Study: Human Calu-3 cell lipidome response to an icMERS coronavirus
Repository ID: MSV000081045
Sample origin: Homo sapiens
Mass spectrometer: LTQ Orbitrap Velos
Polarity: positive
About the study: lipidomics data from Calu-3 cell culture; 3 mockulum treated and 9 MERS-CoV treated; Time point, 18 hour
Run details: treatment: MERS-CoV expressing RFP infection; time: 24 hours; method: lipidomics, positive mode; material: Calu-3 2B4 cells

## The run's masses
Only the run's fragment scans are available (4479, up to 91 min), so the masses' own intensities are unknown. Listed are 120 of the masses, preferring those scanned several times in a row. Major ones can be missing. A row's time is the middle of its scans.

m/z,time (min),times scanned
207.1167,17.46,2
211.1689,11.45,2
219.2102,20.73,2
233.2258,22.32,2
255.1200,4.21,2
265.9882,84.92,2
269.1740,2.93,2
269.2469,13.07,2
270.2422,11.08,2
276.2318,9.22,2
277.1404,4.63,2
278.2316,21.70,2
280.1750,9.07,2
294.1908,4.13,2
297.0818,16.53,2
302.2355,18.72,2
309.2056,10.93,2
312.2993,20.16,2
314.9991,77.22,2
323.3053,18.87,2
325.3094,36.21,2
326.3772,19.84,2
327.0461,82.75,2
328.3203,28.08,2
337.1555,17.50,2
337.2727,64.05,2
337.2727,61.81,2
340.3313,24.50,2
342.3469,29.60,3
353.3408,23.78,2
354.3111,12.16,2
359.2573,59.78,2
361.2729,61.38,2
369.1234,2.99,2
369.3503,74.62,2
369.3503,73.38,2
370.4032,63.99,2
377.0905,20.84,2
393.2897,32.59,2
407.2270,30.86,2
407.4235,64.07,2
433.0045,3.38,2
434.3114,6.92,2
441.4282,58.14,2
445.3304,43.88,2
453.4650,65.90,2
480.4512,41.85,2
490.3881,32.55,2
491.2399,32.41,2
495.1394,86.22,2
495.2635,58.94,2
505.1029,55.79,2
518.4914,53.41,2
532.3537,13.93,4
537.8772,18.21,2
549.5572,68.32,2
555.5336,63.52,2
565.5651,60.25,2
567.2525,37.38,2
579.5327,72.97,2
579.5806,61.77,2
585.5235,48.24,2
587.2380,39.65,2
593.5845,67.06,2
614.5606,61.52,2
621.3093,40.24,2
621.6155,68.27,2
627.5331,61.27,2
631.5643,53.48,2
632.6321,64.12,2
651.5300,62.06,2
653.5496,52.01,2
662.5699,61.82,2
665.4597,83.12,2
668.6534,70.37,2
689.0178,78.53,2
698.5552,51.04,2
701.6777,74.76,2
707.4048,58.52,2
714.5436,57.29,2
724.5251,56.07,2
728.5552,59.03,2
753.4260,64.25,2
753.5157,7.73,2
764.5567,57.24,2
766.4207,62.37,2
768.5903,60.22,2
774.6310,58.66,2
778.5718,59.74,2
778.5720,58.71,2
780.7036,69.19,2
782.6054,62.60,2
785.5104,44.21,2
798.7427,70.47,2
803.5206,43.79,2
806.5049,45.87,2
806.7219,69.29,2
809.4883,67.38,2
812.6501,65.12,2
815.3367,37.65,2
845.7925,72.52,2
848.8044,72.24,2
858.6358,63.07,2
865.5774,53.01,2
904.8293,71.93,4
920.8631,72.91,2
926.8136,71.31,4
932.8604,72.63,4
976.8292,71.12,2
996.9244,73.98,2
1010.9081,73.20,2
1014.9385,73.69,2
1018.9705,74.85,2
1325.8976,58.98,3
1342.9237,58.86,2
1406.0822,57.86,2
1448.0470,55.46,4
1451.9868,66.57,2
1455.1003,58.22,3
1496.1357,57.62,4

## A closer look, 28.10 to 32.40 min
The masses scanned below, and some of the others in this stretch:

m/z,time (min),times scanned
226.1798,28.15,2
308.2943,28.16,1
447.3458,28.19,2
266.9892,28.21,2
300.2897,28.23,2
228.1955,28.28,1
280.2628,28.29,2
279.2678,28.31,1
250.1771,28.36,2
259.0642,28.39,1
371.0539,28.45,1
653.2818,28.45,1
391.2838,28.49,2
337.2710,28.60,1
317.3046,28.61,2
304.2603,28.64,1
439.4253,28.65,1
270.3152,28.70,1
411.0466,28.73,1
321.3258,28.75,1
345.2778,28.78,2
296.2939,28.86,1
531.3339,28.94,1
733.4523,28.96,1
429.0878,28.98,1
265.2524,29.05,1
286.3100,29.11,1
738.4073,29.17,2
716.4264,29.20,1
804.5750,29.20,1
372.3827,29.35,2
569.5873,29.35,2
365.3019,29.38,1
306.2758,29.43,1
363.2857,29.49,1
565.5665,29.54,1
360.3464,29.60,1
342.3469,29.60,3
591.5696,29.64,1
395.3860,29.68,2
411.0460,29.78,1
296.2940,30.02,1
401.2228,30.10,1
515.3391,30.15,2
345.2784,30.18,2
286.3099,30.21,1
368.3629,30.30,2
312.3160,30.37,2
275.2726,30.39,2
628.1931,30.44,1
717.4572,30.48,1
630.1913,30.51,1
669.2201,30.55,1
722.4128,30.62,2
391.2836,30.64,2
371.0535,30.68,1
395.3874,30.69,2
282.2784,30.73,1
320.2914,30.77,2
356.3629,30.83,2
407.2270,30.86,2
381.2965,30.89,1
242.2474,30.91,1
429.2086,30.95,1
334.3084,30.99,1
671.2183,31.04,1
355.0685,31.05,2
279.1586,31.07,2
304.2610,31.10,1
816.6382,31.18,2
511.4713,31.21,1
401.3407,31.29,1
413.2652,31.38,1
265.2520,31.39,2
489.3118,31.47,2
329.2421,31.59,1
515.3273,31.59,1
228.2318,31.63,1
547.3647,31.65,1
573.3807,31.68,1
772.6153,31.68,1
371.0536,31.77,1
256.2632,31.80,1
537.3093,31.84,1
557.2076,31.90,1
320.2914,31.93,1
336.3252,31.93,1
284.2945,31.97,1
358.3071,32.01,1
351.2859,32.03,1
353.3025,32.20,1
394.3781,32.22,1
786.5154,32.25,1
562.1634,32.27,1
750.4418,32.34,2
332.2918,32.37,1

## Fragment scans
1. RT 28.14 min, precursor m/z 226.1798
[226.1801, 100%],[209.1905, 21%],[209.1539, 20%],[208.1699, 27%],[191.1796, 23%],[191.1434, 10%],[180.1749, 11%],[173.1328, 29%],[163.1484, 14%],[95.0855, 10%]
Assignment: Ion formula C13H24NO2+; adduct and structure open. This scan alone may not settle the call. (p = 0.97).
Peak assignments: 226.1801 precursor | 209.1539 C13H21O2+ (loss of NH3) | 208.1699 C13H22NO+ (loss of H2O) | 191.1434 C13H19O+ (loss of H2O + NH3) | 180.1749 C12H22N+ (loss of CH2O2) | 173.1328 C13H17+ (loss of 2 H2O + NH3) | 163.1484 C12H19+ (loss of CH5NO2) | 95.0855 C7H11+ (loss of C6H13NO2)

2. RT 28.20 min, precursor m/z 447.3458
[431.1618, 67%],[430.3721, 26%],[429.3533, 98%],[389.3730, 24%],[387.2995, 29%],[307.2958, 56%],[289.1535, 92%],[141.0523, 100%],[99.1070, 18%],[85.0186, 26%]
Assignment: Ion formula probably C28H47O4+. Some main peaks are unassigned, so the spectrum may be mixed.

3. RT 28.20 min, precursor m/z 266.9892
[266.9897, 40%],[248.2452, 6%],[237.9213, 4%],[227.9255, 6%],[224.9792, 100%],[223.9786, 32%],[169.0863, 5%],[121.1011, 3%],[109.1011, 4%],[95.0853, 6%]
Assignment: Likely inorganic or metal-containing ion. (p = 0.80)

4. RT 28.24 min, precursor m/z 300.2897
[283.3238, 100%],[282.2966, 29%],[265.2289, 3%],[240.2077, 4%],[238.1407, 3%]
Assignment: Ion formula C18H38NO2+; adduct and structure open. This scan alone may not settle the call. Some main peaks are unassigned, so the spectrum may be mixed.

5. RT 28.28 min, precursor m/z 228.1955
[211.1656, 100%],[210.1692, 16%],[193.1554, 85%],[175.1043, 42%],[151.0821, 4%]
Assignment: Ion formula probably C13H26NO2+.

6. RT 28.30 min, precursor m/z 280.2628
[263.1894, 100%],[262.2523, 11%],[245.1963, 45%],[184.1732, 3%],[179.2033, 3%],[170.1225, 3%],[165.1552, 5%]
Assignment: Ion formula probably C18H34NO+. Some main peaks are unassigned, so the spectrum may be mixed.

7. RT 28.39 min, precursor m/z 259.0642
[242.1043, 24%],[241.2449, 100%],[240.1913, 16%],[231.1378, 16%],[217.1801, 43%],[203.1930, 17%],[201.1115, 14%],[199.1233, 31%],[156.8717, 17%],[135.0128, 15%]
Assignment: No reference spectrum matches. No confident formula.

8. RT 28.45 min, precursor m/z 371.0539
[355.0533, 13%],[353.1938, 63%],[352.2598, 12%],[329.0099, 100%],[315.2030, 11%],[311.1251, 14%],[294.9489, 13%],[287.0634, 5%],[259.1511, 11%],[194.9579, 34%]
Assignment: Likely metal adduct ion. This scan alone may not settle the call. (p = 0.76)

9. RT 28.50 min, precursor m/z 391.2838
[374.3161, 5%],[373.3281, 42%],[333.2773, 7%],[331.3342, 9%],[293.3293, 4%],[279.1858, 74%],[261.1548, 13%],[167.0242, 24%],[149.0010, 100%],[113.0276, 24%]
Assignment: Ion formula probably C24H39O4+. This scan alone may not settle the call. Some main peaks are unassigned, so the spectrum may be mixed.

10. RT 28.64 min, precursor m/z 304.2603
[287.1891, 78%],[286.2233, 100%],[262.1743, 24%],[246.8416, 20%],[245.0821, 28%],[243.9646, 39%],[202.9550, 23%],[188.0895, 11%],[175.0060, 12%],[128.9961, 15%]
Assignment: Ion formula probably C18H35NNaO+. Another ion of the same compound would help confirm this. Some main peaks are unassigned, so the spectrum may be mixed.

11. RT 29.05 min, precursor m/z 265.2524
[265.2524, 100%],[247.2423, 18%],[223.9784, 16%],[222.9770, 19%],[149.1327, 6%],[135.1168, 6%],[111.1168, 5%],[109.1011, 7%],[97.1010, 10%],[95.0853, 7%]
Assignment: Ion formula C18H33O+; adduct and structure open. (p = 1.00). Likely class: Fatty Acyls.
Peak assignments: 265.2524 precursor | 247.2423 C18H31+ (loss of H2O) | 149.1327 C11H17+ (loss of C7H16O) | 135.1168 C10H15+ (loss of C8H18O) | 111.1168 C8H15+ (loss of C10H18O) | 109.1011 C8H13+ (loss of C10H20O) | 97.1010 C7H13+ (loss of C11H20O) | 95.0853 C7H11+ (loss of C11H22O)

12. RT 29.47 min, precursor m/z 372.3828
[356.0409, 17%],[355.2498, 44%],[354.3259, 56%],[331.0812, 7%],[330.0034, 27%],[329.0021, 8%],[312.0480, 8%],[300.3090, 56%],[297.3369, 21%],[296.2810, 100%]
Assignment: Ion formula C23H50NO2+; adduct and structure open. This scan alone may not settle the call.

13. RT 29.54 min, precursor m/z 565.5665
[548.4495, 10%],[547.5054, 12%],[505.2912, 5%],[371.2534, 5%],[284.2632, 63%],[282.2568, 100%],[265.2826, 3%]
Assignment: Ion formula probably C36H73N2O2+. This scan alone may not settle the call. (p = 0.72)

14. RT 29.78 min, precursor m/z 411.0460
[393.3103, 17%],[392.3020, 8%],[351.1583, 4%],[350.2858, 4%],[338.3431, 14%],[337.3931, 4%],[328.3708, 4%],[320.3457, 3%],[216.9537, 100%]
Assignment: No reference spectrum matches. Tentative formulas, best first: C18H16ClO9+ 0.10.

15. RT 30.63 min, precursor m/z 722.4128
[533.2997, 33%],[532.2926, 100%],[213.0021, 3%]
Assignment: [M+Na]+ of C42H57N3O6; best candidate, uncertain: Antioxidant TH-1790, Cc1cc(C(C)(C)C)c(O)c(C)c1Cn1c(=O)n(Cc2c(C)cc(C(C)(C)C)c(O)c2C)c(=O)n(Cc2c(C)cc(C(C)(C)C)c(O)c2C)c1=O. (p = 0.53). Likely class: Benzene and substituted derivatives. This scan alone may not settle the call.
Peak assignments: 532.2926 C33H39N3NaO2+ (loss of C9H18O4)
Structure candidates for C42H57N3O6 [M+Na]+, most likely first: Antioxidant TH-1790, Cc1cc(C(C)(C)C)c(O)c(C)c1Cn1c(=O)n(Cc2c(C)cc(C(C)(C)C)c(O)c2C)c(=O)n(Cc2c(C)cc(C(C)(C)C)c(O)c2C)c1=O, p=0.53 | CCc1cc(Cn2c(=O)n(Cc3cc(CC)c(O)c(C(C)(C)C)c3)c(=O)n(Cc3cc(CC)c(O)c(C(C)(C)C)c3)c2=O)cc(C(C)(C)C)c1O, p=0.03 | CC(C)c1cc(Cn2c(=O)n(Cc3cc(C(C)C)c(O)c(C(C)C)c3)c(=O)n(Cc3cc(C(C)C)c(O)c(C(C)C)c3)c2=O)cc(C(C)C)c1O, p=0.03 | none of these, p=0.41

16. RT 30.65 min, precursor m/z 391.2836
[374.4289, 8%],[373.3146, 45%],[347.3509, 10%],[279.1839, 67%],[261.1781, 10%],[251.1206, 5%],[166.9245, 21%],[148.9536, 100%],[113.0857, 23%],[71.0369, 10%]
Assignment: Ion formula probably C24H39O4+. This scan alone may not settle the call. Some main peaks are unassigned, so the spectrum may be mixed.

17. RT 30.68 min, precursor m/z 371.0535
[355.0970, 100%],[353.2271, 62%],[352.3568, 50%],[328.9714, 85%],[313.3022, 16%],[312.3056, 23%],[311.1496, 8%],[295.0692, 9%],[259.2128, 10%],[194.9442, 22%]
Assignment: Likely metal adduct ion. This scan alone may not settle the call. (p = 0.76)

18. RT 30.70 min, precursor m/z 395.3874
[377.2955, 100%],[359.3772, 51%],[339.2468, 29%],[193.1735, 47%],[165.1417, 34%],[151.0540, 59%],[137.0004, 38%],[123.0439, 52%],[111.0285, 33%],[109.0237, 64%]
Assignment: Ion formula C26H51O2+; adduct and structure open. This scan alone may not settle the call. Some main peaks are unassigned, so the spectrum may be mixed.

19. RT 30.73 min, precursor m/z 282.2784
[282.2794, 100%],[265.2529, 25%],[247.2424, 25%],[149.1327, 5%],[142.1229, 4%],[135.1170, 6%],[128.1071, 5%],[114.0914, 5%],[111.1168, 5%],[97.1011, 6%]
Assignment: Tentatively the lipid FA 18:1 amide (C18H35NO, [M+H]+). (p = 0.61).
Peak assignments: 282.2794 precursor | 265.2529 C18H33O+ (loss of NH3) | 247.2424 C18H31+ (loss of H2O + NH3) | 149.1327 C11H17+ | 142.1229 C8H16NO+ (loss of C10H20) | 135.1170 C10H15+ | 128.1071 C7H14NO+ (loss of C11H22) | 114.0914 C6H12NO+ (loss of C12H24) | 111.1168 C8H15+ (loss of C10H21NO) | 97.1011 C7H13+ (loss of C11H23NO)

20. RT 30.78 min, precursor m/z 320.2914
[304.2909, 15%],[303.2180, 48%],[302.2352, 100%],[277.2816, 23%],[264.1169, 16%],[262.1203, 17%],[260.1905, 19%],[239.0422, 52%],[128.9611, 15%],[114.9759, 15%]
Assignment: Ion formula probably C19H39NNaO+. Another ion of the same compound would help confirm this. Some main peaks are unassigned, so the spectrum may be mixed.

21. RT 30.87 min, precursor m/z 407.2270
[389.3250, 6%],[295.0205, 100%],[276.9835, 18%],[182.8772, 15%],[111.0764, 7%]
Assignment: Ion formula C20H39O4S2+; adduct and structure open. This scan alone may not settle the call. Some main peaks are unassigned, so the spectrum may be mixed.

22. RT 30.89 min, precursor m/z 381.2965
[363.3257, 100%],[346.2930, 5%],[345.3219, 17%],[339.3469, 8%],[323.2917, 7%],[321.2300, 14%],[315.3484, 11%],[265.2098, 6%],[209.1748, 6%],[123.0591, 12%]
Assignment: Ion formula probably C21H42NaO4+. Another ion of the same compound would help confirm this. Some main peaks are unassigned, so the spectrum may be mixed.

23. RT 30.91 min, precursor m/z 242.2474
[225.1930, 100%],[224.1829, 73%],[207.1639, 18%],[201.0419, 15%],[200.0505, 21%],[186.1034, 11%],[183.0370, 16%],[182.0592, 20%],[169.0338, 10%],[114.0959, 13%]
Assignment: Ion formula probably C15H32NO+. This scan alone may not settle the call. Some main peaks are unassigned, so the spectrum may be mixed.

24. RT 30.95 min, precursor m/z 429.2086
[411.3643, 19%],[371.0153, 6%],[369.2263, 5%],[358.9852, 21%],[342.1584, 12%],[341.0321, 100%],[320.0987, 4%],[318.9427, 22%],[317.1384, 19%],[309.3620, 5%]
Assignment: Ion formula probably C20H38NaO4S2+. Another ion of the same compound would help confirm this.

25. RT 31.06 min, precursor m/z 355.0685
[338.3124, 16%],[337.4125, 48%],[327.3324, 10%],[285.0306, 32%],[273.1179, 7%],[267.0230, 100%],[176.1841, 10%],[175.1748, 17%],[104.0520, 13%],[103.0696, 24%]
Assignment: Likely siloxane background ion. This scan alone may not settle the call. (p = 0.93)

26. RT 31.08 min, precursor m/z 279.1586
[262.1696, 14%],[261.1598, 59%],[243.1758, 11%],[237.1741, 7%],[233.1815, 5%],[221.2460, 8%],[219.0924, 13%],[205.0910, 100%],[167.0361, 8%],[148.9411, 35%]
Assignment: Ion formula C16H23O4+; adduct and structure open. This scan alone may not settle the call. Some main peaks are unassigned, so the spectrum may be mixed.

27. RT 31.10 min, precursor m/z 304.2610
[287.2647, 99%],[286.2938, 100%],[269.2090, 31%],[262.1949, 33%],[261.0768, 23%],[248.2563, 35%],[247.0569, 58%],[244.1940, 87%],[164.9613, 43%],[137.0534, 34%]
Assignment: Ion formula probably C18H35NNaO+. Another ion of the same compound would help confirm this. Some main peaks are unassigned, so the spectrum may be mixed.

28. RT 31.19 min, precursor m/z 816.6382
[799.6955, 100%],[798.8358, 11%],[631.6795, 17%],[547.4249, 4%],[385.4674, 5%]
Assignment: Ion formula C42H90NO13+; adduct and structure open. This scan alone may not settle the call. Some main peaks are unassigned, so the spectrum may be mixed.

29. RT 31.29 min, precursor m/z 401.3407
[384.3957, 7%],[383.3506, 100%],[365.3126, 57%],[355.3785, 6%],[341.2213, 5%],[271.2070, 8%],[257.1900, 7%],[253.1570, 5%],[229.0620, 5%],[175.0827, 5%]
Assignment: Ion formula probably C27H45O2+. This scan alone may not settle the call. Some main peaks are unassigned, so the spectrum may be mixed.

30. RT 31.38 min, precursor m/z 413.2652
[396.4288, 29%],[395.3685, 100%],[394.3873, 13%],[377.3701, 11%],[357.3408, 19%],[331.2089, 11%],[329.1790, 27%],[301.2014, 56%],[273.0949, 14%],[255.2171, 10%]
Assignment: Ion formula probably C24H38NaO4+. This scan alone may not settle the call.

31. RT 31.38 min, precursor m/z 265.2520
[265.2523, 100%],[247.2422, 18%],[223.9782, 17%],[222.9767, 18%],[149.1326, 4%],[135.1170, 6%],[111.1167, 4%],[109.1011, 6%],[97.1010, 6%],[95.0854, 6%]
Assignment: Ion formula C18H33O+; adduct and structure open. (p = 1.00).
Peak assignments: 265.2523 precursor | 247.2422 C18H31+ (loss of H2O) | 149.1326 C11H17+ (loss of C7H16O) | 135.1170 C10H15+ (loss of C8H18O) | 111.1167 C8H15+ (loss of C10H18O) | 109.1011 C8H13+ (loss of C10H20O) | 97.1010 C7H13+ (loss of C11H20O) | 95.0854 C7H11+ (loss of C11H22O)

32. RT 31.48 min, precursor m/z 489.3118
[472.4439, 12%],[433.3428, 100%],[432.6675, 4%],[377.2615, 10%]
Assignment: Ion formula C29H46O4P+; adduct and structure open. This scan alone may not settle the call. Some main peaks are unassigned, so the spectrum may be mixed.

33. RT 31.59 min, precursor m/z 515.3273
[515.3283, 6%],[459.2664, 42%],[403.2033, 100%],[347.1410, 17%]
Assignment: Likely formula C31H47O4P ([M+H]+, ion C31H48O4P+). (p = 0.85).
Peak assignments: 515.3283 precursor | 459.2664 C27H40O4P+ (loss of C4H8) | 403.2033 C23H32O4P+ (loss of C8H16) | 347.1410 C19H24O4P+ (loss of C12H24)

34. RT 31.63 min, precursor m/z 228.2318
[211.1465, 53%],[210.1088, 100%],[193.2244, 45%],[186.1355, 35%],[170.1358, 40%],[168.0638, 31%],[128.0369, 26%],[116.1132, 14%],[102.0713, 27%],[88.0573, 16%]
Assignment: Ion formula probably C14H30NO+. Some main peaks are unassigned, so the spectrum may be mixed.

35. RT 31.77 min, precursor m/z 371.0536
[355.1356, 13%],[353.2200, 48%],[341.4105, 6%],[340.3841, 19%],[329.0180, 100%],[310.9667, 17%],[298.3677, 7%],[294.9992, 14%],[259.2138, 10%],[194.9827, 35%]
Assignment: Likely metal adduct ion. This scan alone may not settle the call. (p = 0.76)

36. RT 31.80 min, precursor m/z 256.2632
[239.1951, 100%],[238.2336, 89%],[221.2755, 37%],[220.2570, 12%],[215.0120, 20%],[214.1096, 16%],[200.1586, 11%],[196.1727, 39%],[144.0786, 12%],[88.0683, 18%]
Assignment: Ion formula probably C16H34NO+. This scan alone may not settle the call. Some main peaks are unassigned, so the spectrum may be mixed.

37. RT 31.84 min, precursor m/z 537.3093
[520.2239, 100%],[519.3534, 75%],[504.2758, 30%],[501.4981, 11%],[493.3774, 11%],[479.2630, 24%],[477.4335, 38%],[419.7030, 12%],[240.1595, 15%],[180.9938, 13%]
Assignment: Ion formula probably C31H47NaO4P+. Another ion of the same compound would help confirm this.

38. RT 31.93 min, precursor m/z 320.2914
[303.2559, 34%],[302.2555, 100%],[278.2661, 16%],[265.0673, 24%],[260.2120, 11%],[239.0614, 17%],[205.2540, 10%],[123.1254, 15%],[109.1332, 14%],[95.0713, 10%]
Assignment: Ion formula probably C19H39NNaO+. Another ion of the same compound would help confirm this.

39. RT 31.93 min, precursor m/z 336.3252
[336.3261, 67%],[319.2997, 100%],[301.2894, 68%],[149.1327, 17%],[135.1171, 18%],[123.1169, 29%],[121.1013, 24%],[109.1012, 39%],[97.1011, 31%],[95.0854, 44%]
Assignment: Tentatively the lipid FA 22:2 amide (C22H41NO, [M+H]+). (p = 0.80).
Peak assignments: 336.3261 precursor | 319.2997 C22H39O+ (loss of NH3) | 301.2894 C22H37+ (loss of H2O + NH3) | 149.1327 C11H17+ (loss of C11H25NO) | 135.1171 C10H15+ | 123.1169 C9H15+ | 121.1013 C9H13+ | 109.1012 C8H13+ | 97.1011 C7H13+ | 95.0854 C7H11+

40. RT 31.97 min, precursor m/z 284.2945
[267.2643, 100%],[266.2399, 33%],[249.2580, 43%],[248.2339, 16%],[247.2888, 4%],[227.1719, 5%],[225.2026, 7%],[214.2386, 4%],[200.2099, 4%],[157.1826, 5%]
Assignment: Ion formula probably C18H38NO+.

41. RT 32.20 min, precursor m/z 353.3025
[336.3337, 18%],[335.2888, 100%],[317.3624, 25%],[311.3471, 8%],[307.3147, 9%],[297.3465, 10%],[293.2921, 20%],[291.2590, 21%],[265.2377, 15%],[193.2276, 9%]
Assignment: Ion formula probably C22H41O3+. This scan alone may not settle the call.

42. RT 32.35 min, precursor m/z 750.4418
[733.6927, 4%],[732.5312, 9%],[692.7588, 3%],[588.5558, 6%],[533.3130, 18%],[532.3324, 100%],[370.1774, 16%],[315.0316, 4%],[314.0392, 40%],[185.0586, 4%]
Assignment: Likely formula C44H61N3O6 ([M+Na]+, ion C44H61N3NaO6+). This scan alone may not settle the call. (p = 0.80).
Peak assignments: 533.3130 C34H42N2NaO2+ | 314.0392 C12H9N3NaO6+
Structure candidates for C44H61N3O6 [M+Na]+, most likely first: CC(C)(C)c1cc(Cn2c(=O)n(Cc3cc(C(C)(C)C)c(O)c(C(C)(C)C)c3)c(=O)n(Cc3cc(C(C)(C)C)c(O)c(C(C)(C)C)c3)c2=O)ccc1O, p=0.17 | none of these, p=0.83

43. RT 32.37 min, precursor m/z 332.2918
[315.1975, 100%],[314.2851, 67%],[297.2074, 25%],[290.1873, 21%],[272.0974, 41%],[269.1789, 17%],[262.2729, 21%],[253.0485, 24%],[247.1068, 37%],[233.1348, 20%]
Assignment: Ion formula probably C20H39NNaO+. Another ion of the same compound would help confirm this. Some main peaks are unassigned, so the spectrum may be mixed.

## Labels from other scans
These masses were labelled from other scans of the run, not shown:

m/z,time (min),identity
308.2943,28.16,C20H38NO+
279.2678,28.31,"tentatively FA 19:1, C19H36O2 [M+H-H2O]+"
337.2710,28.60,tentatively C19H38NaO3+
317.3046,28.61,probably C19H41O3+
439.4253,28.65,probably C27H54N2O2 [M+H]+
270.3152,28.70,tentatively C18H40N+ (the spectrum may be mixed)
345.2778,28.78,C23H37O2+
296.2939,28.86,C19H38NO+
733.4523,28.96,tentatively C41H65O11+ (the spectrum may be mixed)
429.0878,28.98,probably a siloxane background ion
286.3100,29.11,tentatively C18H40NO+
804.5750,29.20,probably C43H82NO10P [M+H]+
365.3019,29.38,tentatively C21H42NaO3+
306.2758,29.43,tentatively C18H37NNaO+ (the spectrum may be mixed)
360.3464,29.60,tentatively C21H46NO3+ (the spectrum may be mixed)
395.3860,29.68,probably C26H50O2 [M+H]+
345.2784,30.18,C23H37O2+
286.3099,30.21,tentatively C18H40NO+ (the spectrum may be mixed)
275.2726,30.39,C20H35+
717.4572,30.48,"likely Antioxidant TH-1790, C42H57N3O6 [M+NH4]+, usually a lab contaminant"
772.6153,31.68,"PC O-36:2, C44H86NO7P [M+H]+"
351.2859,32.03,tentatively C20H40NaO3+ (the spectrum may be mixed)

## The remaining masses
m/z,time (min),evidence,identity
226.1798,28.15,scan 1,probably C13H24NO2+
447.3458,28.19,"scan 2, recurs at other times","tentatively C28H47O4+ (the spectrum may be mixed) (perhaps background, or a peak's tail)"
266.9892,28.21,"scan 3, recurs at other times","probably an inorganic or metal-containing ion (perhaps background, or a peak's tail)"
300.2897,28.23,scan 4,probably C18H38NO2+ (the spectrum may be mixed)
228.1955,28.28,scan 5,tentatively C13H26NO2+
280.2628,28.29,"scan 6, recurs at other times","tentatively C18H34NO+ (the spectrum may be mixed) (perhaps background, or a peak's tail)"
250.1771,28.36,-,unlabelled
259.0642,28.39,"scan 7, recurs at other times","unlabelled (perhaps background, or a peak's tail)"
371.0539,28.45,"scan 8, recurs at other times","probably a metal adduct ion (perhaps background, or a peak's tail)"
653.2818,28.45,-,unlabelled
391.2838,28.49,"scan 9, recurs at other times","tentatively C24H39O4+ (the spectrum may be mixed) (perhaps background, or a peak's tail)"
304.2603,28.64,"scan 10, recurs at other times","tentatively C18H35NNaO+ (the spectrum may be mixed) (perhaps background, or a peak's tail)"
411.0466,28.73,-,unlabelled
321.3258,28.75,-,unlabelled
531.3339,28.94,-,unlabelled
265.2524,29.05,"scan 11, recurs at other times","C18H33O+ (perhaps background, or a peak's tail)"
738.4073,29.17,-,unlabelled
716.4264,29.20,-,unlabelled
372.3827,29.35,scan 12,probably C23H50NO2+
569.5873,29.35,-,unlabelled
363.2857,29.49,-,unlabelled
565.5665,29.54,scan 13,tentatively C36H73N2O2+
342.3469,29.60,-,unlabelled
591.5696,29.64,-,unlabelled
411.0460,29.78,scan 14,unlabelled
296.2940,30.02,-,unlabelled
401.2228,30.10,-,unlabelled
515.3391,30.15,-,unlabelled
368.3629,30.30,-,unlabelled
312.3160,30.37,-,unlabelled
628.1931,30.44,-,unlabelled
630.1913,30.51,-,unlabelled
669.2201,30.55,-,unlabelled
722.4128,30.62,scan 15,"tentatively Antioxidant TH-1790, C42H57N3O6 [M+Na]+, usually a lab contaminant"
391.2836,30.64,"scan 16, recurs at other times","tentatively C24H39O4+ (the spectrum may be mixed) (perhaps background, or a peak's tail)"
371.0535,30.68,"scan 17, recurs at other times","probably a metal adduct ion (perhaps background, or a peak's tail)"
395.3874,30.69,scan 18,probably C26H51O2+ (the spectrum may be mixed)
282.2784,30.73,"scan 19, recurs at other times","tentatively FA 18:1 amide, C18H35NO [M+H]+, usually a lab contaminant (perhaps background, or a peak's tail)"
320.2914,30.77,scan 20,tentatively C19H39NNaO+ (the spectrum may be mixed)
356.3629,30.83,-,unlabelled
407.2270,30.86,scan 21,probably C20H39O4S2+ (the spectrum may be mixed)
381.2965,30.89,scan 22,tentatively C21H42NaO4+ (the spectrum may be mixed)
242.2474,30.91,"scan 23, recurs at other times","tentatively C15H32NO+ (the spectrum may be mixed) (perhaps background, or a peak's tail)"
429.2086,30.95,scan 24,tentatively C20H38NaO4S2+
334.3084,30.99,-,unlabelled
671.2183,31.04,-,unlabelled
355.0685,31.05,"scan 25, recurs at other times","probably a siloxane background ion (perhaps background, or a peak's tail)"
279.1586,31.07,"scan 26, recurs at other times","probably C16H23O4+ (the spectrum may be mixed) (perhaps background, or a peak's tail)"
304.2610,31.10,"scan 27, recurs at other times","tentatively C18H35NNaO+ (the spectrum may be mixed) (perhaps background, or a peak's tail)"
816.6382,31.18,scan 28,probably C42H90NO13+ (the spectrum may be mixed)
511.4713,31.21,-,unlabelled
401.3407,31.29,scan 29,tentatively C27H45O2+ (the spectrum may be mixed)
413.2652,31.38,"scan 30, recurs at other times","tentatively C24H38NaO4+ (perhaps background, or a peak's tail)"
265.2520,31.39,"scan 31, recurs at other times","C18H33O+ (perhaps background, or a peak's tail)"
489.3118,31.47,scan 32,probably C29H46O4P+ (the spectrum may be mixed)
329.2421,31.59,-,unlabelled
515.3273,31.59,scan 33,probably C31H47O4P [M+H]+
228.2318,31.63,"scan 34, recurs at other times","tentatively C14H30NO+ (the spectrum may be mixed) (perhaps background, or a peak's tail)"
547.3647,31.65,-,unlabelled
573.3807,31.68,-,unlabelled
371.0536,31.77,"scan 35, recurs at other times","probably a metal adduct ion (perhaps background, or a peak's tail)"
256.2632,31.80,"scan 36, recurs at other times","tentatively C16H34NO+ (the spectrum may be mixed) (perhaps background, or a peak's tail)"
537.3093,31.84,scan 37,tentatively C31H47NaO4P+
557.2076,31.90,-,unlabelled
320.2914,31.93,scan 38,tentatively C19H39NNaO+
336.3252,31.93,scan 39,"tentatively FA 22:2 amide, C22H41NO [M+H]+, usually a lab contaminant"
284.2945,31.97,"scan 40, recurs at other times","tentatively C18H38NO+ (perhaps background, or a peak's tail)"
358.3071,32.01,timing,"probably [M+Na]+ of the molecule that gives 336.3252 (tentatively FA 22:2 amide), usually a lab contaminant"
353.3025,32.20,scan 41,tentatively C22H41O3+
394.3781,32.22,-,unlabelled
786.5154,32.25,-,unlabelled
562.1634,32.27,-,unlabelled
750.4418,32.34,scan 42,probably C44H61N3O6 [M+Na]+
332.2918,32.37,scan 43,tentatively C20H39NNaO+ (the spectrum may be mixed)

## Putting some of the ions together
- At 31.93 min, 2 masses probably come from one molecule, tentatively FA 22:2 amide (C22H41NO), usually a lab contaminant: 336.3252 [M+H]+ and 358.3071 [M+Na]+.